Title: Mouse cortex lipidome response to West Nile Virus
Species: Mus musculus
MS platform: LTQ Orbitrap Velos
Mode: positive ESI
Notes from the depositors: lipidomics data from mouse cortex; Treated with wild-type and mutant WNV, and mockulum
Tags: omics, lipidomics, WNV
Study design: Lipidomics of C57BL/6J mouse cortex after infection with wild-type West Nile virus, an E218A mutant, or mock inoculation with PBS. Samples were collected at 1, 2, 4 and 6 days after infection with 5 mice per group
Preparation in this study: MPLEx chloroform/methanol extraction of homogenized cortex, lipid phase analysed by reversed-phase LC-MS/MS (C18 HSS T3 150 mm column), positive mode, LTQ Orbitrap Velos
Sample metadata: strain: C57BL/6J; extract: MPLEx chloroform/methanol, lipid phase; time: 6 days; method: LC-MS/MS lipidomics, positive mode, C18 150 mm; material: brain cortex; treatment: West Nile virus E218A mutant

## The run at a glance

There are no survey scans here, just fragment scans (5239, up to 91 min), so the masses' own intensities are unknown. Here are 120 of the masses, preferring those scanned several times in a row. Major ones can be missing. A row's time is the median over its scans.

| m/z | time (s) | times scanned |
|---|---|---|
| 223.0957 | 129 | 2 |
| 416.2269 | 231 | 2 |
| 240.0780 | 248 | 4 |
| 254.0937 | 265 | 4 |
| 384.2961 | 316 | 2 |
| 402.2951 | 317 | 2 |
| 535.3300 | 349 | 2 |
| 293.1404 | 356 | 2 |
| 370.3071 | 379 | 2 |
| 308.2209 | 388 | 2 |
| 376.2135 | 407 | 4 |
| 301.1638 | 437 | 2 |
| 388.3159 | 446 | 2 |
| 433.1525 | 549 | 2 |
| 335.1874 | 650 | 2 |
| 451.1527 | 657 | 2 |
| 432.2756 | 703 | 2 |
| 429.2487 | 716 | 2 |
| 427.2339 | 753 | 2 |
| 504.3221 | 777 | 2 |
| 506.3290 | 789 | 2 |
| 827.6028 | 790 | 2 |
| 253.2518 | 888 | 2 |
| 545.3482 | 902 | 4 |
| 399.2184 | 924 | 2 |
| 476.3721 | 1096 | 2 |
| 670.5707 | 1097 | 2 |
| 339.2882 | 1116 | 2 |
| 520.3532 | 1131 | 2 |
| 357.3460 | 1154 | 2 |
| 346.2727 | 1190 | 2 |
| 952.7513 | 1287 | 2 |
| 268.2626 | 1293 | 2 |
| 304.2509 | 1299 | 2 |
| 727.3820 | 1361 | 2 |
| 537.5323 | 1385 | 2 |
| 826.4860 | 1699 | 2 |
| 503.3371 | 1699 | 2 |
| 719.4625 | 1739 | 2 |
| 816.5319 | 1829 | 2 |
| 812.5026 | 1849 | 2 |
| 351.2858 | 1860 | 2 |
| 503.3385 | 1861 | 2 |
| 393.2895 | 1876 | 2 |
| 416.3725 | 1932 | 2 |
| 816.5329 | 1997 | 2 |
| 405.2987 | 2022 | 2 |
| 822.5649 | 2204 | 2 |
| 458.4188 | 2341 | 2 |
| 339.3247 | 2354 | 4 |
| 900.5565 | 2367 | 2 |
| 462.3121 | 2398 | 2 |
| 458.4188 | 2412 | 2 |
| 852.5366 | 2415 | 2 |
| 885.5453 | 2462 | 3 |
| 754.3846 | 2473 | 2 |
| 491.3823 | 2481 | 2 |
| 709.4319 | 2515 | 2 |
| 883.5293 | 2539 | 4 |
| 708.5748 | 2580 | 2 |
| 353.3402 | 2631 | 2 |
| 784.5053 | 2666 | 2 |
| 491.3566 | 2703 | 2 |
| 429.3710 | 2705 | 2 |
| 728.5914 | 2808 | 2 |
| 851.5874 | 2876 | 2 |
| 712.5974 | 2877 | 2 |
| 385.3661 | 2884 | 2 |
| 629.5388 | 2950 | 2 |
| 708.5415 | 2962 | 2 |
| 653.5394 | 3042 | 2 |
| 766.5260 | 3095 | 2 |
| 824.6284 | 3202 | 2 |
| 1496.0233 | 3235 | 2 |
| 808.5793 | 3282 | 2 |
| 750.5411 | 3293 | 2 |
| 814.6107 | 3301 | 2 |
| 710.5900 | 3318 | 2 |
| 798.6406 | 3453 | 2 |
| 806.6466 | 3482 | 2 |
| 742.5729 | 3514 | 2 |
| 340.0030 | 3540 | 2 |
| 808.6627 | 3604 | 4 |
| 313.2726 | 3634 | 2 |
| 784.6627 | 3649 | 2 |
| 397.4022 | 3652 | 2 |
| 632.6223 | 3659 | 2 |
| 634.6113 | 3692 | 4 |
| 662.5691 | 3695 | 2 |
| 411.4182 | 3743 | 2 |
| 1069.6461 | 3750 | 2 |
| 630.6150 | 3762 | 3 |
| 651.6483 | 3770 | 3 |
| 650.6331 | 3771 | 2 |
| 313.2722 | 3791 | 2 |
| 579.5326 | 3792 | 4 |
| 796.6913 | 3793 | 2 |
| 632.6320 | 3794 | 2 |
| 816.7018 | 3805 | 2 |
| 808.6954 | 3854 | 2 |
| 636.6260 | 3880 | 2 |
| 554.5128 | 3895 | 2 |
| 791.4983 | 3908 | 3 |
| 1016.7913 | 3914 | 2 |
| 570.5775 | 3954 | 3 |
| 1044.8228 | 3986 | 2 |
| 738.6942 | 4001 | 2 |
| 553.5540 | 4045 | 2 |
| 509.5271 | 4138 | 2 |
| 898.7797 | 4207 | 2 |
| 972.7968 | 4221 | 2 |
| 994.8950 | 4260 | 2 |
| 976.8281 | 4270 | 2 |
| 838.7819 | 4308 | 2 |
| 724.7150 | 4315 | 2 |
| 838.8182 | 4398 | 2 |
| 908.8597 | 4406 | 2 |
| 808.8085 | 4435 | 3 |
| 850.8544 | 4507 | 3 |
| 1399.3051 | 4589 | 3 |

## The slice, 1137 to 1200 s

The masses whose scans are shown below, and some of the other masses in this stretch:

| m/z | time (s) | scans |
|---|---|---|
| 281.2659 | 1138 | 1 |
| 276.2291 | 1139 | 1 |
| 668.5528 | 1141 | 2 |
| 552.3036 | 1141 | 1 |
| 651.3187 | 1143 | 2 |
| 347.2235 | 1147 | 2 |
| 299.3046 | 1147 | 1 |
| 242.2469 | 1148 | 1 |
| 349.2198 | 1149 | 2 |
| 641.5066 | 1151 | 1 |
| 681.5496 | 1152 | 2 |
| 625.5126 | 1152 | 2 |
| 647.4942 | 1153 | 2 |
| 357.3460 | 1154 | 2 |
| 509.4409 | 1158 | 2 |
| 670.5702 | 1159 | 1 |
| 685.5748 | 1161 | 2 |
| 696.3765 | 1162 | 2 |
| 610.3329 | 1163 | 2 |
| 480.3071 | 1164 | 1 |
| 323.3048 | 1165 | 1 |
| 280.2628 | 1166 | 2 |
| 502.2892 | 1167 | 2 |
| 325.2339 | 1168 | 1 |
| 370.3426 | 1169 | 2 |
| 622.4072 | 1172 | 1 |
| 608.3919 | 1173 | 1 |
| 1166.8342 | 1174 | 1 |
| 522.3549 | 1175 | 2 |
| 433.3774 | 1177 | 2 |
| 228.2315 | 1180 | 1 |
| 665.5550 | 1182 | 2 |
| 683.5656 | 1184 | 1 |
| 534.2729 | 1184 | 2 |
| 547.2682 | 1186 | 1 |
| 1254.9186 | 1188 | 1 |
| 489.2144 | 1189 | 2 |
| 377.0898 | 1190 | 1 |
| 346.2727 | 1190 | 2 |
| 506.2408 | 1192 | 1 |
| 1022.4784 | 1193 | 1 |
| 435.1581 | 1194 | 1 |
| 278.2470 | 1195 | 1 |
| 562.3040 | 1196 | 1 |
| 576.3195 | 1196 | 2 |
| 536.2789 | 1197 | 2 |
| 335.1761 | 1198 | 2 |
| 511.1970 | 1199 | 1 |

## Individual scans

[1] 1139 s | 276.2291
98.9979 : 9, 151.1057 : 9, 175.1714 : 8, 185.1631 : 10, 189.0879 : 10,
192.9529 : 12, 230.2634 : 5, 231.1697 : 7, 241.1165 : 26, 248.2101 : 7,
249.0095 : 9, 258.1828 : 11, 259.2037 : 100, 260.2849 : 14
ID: Probably FA 16:1 amide, C16H31NO, as [M+Na]+. This ion alone may not settle the call.
Peak formulas, by exact mass:
- m/z 259.2037 C16H28NaO+ (loss of NH3)

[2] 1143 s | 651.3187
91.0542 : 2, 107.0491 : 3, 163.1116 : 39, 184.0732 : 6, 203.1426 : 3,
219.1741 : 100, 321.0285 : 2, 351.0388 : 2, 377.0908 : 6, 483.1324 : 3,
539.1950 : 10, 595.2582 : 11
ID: Candidate ion formulas, none certain: C30H51O15+, score 0.76. If right, neutral C30H50O15, [M+H]+. If C30H51O15+: assigned product ions: 595.2582 C26H43O15+, 539.1950 C22H35O15+, 377.0908 C11H21O14+, 219.1741 C15H23O+, 163.1116 C11H15O+. Losses from the precursor: C4H8 to 595.2582.

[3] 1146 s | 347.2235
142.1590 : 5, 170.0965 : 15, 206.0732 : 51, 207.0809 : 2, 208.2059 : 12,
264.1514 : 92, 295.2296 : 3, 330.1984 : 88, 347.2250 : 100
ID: Tentative composition C21H32ClN2+.
Peak formulas, by exact mass:
- m/z 347.2250 C21H32ClN2+ precursor
- m/z 330.1984 C21H29ClN+ (loss of NH3)
- m/z 264.1514 C16H23ClN+ (loss of C5H9N)
- m/z 208.2059 C14H26N+ (loss of C7H6ClN)
- m/z 206.0732 C12H13ClN+ (loss of C9H19N)
- m/z 170.0965 C12H12N+ (loss of C9H20ClN)
- m/z 142.1590 C9H20N+

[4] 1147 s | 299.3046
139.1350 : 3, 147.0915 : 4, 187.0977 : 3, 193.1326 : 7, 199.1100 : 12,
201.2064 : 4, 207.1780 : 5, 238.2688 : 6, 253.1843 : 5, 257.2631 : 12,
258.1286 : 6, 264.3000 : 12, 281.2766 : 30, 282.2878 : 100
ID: Tentative composition C18H39N2O+. This ion alone may not settle the call. Some main peaks are unassigned, so the spectrum may be mixed.

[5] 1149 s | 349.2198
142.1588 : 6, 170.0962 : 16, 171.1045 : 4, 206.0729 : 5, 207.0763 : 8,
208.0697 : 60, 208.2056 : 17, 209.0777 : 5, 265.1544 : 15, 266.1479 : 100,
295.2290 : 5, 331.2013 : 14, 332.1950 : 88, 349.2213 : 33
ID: Candidate ion formulas, none certain: C16H30N4NaO3+, score 0.49. Losses from the precursor: NH3 to 332.1950. By mass alone: 142.1588 C9H20N+.

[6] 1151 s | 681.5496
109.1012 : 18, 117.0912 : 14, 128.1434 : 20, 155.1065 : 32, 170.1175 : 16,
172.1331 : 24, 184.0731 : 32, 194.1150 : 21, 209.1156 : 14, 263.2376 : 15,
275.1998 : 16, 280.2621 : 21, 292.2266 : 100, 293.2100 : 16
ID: By mass alone: 172.1331 C9H18NO2+, 170.1175 C9H16NO2+, 155.1065 C9H15O2+, 128.1434 C8H18N+, 117.0912 C6H13O2+, 109.1012 C8H13+.

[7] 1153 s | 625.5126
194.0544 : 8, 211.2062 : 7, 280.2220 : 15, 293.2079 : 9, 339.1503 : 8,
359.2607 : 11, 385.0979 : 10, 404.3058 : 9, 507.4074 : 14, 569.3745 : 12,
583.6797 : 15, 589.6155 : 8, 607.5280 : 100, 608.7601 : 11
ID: Tentative composition C36H69N2O6+. This ion alone may not settle the call. Some main peaks are unassigned, so the spectrum may be mixed.

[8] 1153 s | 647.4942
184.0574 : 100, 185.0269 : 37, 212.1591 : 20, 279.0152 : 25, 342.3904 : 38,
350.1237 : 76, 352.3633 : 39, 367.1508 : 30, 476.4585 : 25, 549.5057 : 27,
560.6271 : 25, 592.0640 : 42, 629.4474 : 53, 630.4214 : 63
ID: Tentative composition C36H68N2NaO6+. This scan alone may not settle the call.

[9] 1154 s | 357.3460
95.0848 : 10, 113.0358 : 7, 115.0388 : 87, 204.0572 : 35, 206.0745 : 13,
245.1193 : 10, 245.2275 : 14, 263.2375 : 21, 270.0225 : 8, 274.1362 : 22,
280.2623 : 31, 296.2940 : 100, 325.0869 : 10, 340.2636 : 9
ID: Tentative composition C21H45N2O2+.

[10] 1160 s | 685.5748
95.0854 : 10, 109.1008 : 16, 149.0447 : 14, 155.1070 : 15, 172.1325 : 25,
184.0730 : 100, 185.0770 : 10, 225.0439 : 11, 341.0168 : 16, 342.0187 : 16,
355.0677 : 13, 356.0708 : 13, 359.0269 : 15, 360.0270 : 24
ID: By mass alone: 155.1070 C9H15O2+, 109.1008 C8H13+, 95.0854 C7H11+.

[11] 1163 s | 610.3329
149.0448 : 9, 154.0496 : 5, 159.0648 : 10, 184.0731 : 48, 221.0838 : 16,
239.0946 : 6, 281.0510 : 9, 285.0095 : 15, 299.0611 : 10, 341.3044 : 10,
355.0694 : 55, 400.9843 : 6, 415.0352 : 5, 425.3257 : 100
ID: Reads as siloxane background ion.

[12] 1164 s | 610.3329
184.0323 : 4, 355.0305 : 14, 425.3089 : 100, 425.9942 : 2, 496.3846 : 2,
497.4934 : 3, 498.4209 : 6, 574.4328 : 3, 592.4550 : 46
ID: Reads as siloxane background ion. This scan alone may not settle the call.

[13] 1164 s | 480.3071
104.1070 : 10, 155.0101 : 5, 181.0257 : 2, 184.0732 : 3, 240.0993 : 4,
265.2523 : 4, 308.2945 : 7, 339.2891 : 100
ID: lysophosphatidylethanolamine; LPE 18:1; C23H46NO7P; [M+H]+.
Peak formulas, by exact mass:
- m/z 339.2891 C21H39O3+ (loss of C2H8NO4P)
- m/z 308.2945 C20H38NO+ (loss of C3H9O6P)
- m/z 155.0101 C3H8O5P+

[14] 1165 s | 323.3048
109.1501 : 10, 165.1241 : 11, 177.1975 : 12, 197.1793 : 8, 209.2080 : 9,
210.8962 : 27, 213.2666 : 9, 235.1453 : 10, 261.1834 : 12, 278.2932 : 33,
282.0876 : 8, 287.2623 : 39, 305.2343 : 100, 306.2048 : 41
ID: Tentative composition C20H39N2O+. This scan alone may not settle the call. Some main peaks are unassigned, so the spectrum may be mixed.

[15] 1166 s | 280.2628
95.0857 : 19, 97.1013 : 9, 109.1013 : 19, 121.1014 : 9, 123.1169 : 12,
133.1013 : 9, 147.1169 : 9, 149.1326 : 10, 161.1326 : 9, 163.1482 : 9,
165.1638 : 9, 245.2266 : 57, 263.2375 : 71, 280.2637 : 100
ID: Probably FA 18:2 amide, C18H33NO, as [M+H]+.
Peak formulas, by exact mass:
- m/z 280.2637 C18H34NO+ precursor
- m/z 263.2375 C18H31O+ (loss of NH3)
- m/z 245.2266 C18H29+ (loss of H2O + NH3)
- m/z 165.1638 C12H21+ (loss of C6H13NO)
- m/z 163.1482 C12H19+ (loss of C6H15NO)
- m/z 149.1326 C11H17+ (loss of C7H17NO)
- m/z 147.1169 C11H15+
- m/z 133.1013 C10H13+
- m/z 123.1169 C9H15+ (loss of C9H19NO)
- m/z 121.1014 C9H13+ (loss of C9H21NO)
- m/z 109.1013 C8H13+ (loss of C10H21NO)
- m/z 97.1013 C7H13+ (loss of C11H21NO)
- m/z 95.0857 C7H11+ (loss of C11H23NO)

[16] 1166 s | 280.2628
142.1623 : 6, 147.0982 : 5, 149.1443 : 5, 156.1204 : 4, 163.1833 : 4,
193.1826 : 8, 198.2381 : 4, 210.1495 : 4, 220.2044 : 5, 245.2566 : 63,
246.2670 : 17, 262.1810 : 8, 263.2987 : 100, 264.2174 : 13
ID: Composition C18H34NO+; not identified further. This scan alone may not settle the call. Some main peaks are unassigned, so the spectrum may be mixed.

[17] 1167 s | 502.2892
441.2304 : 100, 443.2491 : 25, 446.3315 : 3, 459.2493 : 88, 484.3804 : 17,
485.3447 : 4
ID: Elutes with scan 13, and the two masses fit one molecule, C23H46NO7P, as [M+H]+ there and [M+Na]+ here. That would make the ion C23H46NNaO7P+.

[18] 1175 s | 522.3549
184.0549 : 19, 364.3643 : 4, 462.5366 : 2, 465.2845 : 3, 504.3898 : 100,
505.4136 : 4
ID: Composition C26H53NO7P+; not identified further. This scan alone may not settle the call. Some main peaks are unassigned, so the spectrum may be mixed.

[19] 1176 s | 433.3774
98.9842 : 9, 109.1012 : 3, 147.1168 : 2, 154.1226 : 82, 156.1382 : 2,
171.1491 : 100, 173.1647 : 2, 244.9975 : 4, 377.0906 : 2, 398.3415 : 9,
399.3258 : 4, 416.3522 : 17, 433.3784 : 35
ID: Tentative composition C27H49N2O2+. This scan alone may not settle the call.
Peak formulas, by exact mass:
- m/z 433.3784 C27H49N2O2+ precursor
- m/z 416.3522 C27H46NO2+ (loss of NH3)
- m/z 398.3415 C27H44NO+ (loss of H2O + NH3)
- m/z 171.1491 C9H19N2O+
- m/z 154.1226 C9H16NO+

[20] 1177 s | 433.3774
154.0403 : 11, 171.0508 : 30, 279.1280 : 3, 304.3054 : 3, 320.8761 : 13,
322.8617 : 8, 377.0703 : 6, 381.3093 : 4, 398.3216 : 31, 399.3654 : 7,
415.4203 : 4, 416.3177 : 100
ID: Composition C27H49N2O2+; not identified further. This scan alone may not settle the call. Some main peaks are unassigned, so the spectrum may be mixed.

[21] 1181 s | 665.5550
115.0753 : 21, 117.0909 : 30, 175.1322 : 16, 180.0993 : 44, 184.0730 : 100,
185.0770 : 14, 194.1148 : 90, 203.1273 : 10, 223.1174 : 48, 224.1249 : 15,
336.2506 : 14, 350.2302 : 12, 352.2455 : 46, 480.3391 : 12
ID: By mass alone: 117.0909 C6H13O2+, 115.0753 C6H11O2+.

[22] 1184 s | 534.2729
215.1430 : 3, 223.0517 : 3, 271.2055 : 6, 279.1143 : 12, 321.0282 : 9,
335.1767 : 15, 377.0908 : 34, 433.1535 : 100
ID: Tentative composition C34H36N3O3+. This scan alone may not settle the call.
Peak formulas, by exact mass:
- m/z 433.1535 C28H21N2O3+ (loss of C6H15N)
- m/z 377.0908 C24H13N2O3+ (loss of C10H23N)
- m/z 335.1767 C21H23N2O2+ (loss of C13H13NO)
- m/z 271.2055 C19H27O+

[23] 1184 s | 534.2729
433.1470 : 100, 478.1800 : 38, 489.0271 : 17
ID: Tentative composition C34H36N3O3+. This scan alone may not settle the call. Some main peaks are unassigned, so the spectrum may be mixed.

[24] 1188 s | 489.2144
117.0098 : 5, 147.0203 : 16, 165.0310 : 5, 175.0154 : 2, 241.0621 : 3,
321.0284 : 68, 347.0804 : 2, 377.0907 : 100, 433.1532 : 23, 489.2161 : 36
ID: Candidate ion formulas, none certain: C23H39O7P2+, score 0.37; C28H35NaO4P+, score 0.09. Losses from the precursor: C4H8 to 433.1532.

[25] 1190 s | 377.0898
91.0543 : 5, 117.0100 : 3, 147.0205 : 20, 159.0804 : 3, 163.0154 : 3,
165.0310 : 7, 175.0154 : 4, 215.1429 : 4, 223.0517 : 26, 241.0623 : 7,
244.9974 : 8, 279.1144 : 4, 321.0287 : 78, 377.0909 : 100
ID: Reads as metal adduct ion.

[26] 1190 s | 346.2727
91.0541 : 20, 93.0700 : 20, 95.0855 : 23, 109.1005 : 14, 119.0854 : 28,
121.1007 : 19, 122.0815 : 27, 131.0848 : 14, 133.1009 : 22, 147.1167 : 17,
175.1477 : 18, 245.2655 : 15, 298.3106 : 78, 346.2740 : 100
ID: Tentative composition C22H36NO2+.
Peak formulas, by exact mass:
- m/z 346.2740 C22H36NO2+ precursor
- m/z 175.1477 C13H19+ (loss of C9H17NO2)
- m/z 147.1167 C11H15+ (loss of C11H21NO2)
- m/z 133.1009 C10H13+
- m/z 131.0848 C10H11+
- m/z 121.1007 C9H13+
- m/z 119.0854 C9H11+
- m/z 109.1005 C8H13+
- m/z 95.0855 C7H11+
- m/z 93.0700 C7H9+
- m/z 91.0541 C7H7+

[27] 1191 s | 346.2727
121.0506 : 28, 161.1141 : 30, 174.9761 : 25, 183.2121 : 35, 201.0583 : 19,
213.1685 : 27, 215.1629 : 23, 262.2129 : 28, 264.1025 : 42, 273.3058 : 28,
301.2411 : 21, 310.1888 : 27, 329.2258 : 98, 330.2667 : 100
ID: Tentative composition C22H36NO2+. Some main peaks are unassigned, so the spectrum may be mixed.

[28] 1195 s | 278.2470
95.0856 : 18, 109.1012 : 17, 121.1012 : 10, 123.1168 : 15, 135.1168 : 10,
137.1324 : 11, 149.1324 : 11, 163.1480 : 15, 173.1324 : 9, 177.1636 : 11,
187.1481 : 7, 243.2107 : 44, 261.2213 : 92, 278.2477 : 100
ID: Composition C18H32NO+; not identified further.
Peak formulas, by exact mass:
- m/z 278.2477 C18H32NO+ precursor
- m/z 261.2213 C18H29O+ (loss of NH3)
- m/z 243.2107 C18H27+ (loss of H2O + NH3)
- m/z 177.1636 C13H21+ (loss of C5H11NO)
- m/z 163.1480 C12H19+ (loss of C6H13NO)
- m/z 149.1324 C11H17+ (loss of C7H15NO)
- m/z 137.1324 C10H17+ (loss of C8H15NO)
- m/z 135.1168 C10H15+ (loss of C8H17NO)
- m/z 123.1168 C9H15+ (loss of C9H17NO)
- m/z 121.1012 C9H13+ (loss of C9H19NO)
- m/z 109.1012 C8H13+ (loss of C10H19NO)
- m/z 95.0856 C7H11+ (loss of C11H21NO)

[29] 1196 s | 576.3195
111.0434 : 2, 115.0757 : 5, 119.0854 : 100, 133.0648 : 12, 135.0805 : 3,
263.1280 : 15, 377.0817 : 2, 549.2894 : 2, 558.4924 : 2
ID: Candidate ion formulas, none certain: C24H50NO14+, score 0.35. By mass alone: 119.0854 C9H11+.

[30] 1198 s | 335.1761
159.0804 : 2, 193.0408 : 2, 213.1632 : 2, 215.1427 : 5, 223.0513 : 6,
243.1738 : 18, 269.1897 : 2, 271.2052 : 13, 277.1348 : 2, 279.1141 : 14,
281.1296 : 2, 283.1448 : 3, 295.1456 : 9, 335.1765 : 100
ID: Candidate ion formulas, none certain: C20H28ClO2+, score 0.37. Losses from the precursor: C4H8 to 279.1141.

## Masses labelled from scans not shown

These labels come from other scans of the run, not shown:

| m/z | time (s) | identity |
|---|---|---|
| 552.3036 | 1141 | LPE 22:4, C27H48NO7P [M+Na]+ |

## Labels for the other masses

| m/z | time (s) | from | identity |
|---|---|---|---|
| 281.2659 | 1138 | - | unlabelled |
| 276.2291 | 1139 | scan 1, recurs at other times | likely FA 16:1 amide, C16H31NO [M+Na]+, usually a lab contaminant (perhaps background, or a peak's tail) |
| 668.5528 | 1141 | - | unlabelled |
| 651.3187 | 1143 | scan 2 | unlabelled |
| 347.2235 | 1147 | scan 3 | tentatively C21H32ClN2+ |
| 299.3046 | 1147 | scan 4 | tentatively C18H39N2O+ (the spectrum may be mixed) |
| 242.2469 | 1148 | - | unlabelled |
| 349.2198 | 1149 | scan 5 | unlabelled |
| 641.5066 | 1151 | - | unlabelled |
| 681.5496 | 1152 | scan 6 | unlabelled |
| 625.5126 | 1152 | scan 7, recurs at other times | tentatively C36H69N2O6+ (the spectrum may be mixed) (perhaps background, or a peak's tail) |
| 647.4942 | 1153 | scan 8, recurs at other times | tentatively C36H68N2NaO6+ (perhaps background, or a peak's tail) |
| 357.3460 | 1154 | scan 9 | tentatively C21H45N2O2+ |
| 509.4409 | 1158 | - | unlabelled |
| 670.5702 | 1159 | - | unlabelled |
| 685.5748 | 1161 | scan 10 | unlabelled |
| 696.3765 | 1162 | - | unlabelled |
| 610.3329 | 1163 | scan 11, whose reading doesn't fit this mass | unlabelled |
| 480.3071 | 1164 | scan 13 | LPE 18:1, C23H46NO7P [M+H]+ |
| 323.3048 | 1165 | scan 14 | tentatively C20H39N2O+ (the spectrum may be mixed) |
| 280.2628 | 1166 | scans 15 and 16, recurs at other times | likely FA 18:2 amide, C18H33NO [M+H]+ (perhaps background, or a peak's tail) |
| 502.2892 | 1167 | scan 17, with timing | probably [M+Na]+ of the molecule that gives 480.3071 (LPE 18:1) |
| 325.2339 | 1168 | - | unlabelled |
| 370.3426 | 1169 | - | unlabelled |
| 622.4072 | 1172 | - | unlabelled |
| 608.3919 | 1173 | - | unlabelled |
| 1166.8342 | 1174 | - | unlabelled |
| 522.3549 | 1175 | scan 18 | probably C26H53NO7P+ (the spectrum may be mixed) |
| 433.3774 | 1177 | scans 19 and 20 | tentatively C27H49N2O2+ |
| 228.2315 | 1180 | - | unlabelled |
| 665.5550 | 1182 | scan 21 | unlabelled |
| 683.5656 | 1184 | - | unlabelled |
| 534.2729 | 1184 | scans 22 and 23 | tentatively C34H36N3O3+ |
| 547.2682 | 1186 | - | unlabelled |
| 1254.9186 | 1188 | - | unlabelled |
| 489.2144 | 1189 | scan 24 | unlabelled |
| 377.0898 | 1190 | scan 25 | probably a metal adduct ion |
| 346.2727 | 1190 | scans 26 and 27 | tentatively C22H36NO2+ |
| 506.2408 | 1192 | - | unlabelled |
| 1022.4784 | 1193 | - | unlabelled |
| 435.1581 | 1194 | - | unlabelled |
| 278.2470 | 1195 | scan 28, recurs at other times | C18H32NO+ (perhaps background, or a peak's tail) |
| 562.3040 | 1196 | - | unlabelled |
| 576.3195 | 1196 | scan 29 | unlabelled |
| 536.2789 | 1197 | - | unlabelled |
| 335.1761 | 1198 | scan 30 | unlabelled |
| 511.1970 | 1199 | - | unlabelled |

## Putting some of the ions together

- At 1164 s, 2 masses probably come from one molecule, LPE 18:1 (C23H46NO7P): 480.3071 [M+H]+ and 502.2892 [M+Na]+.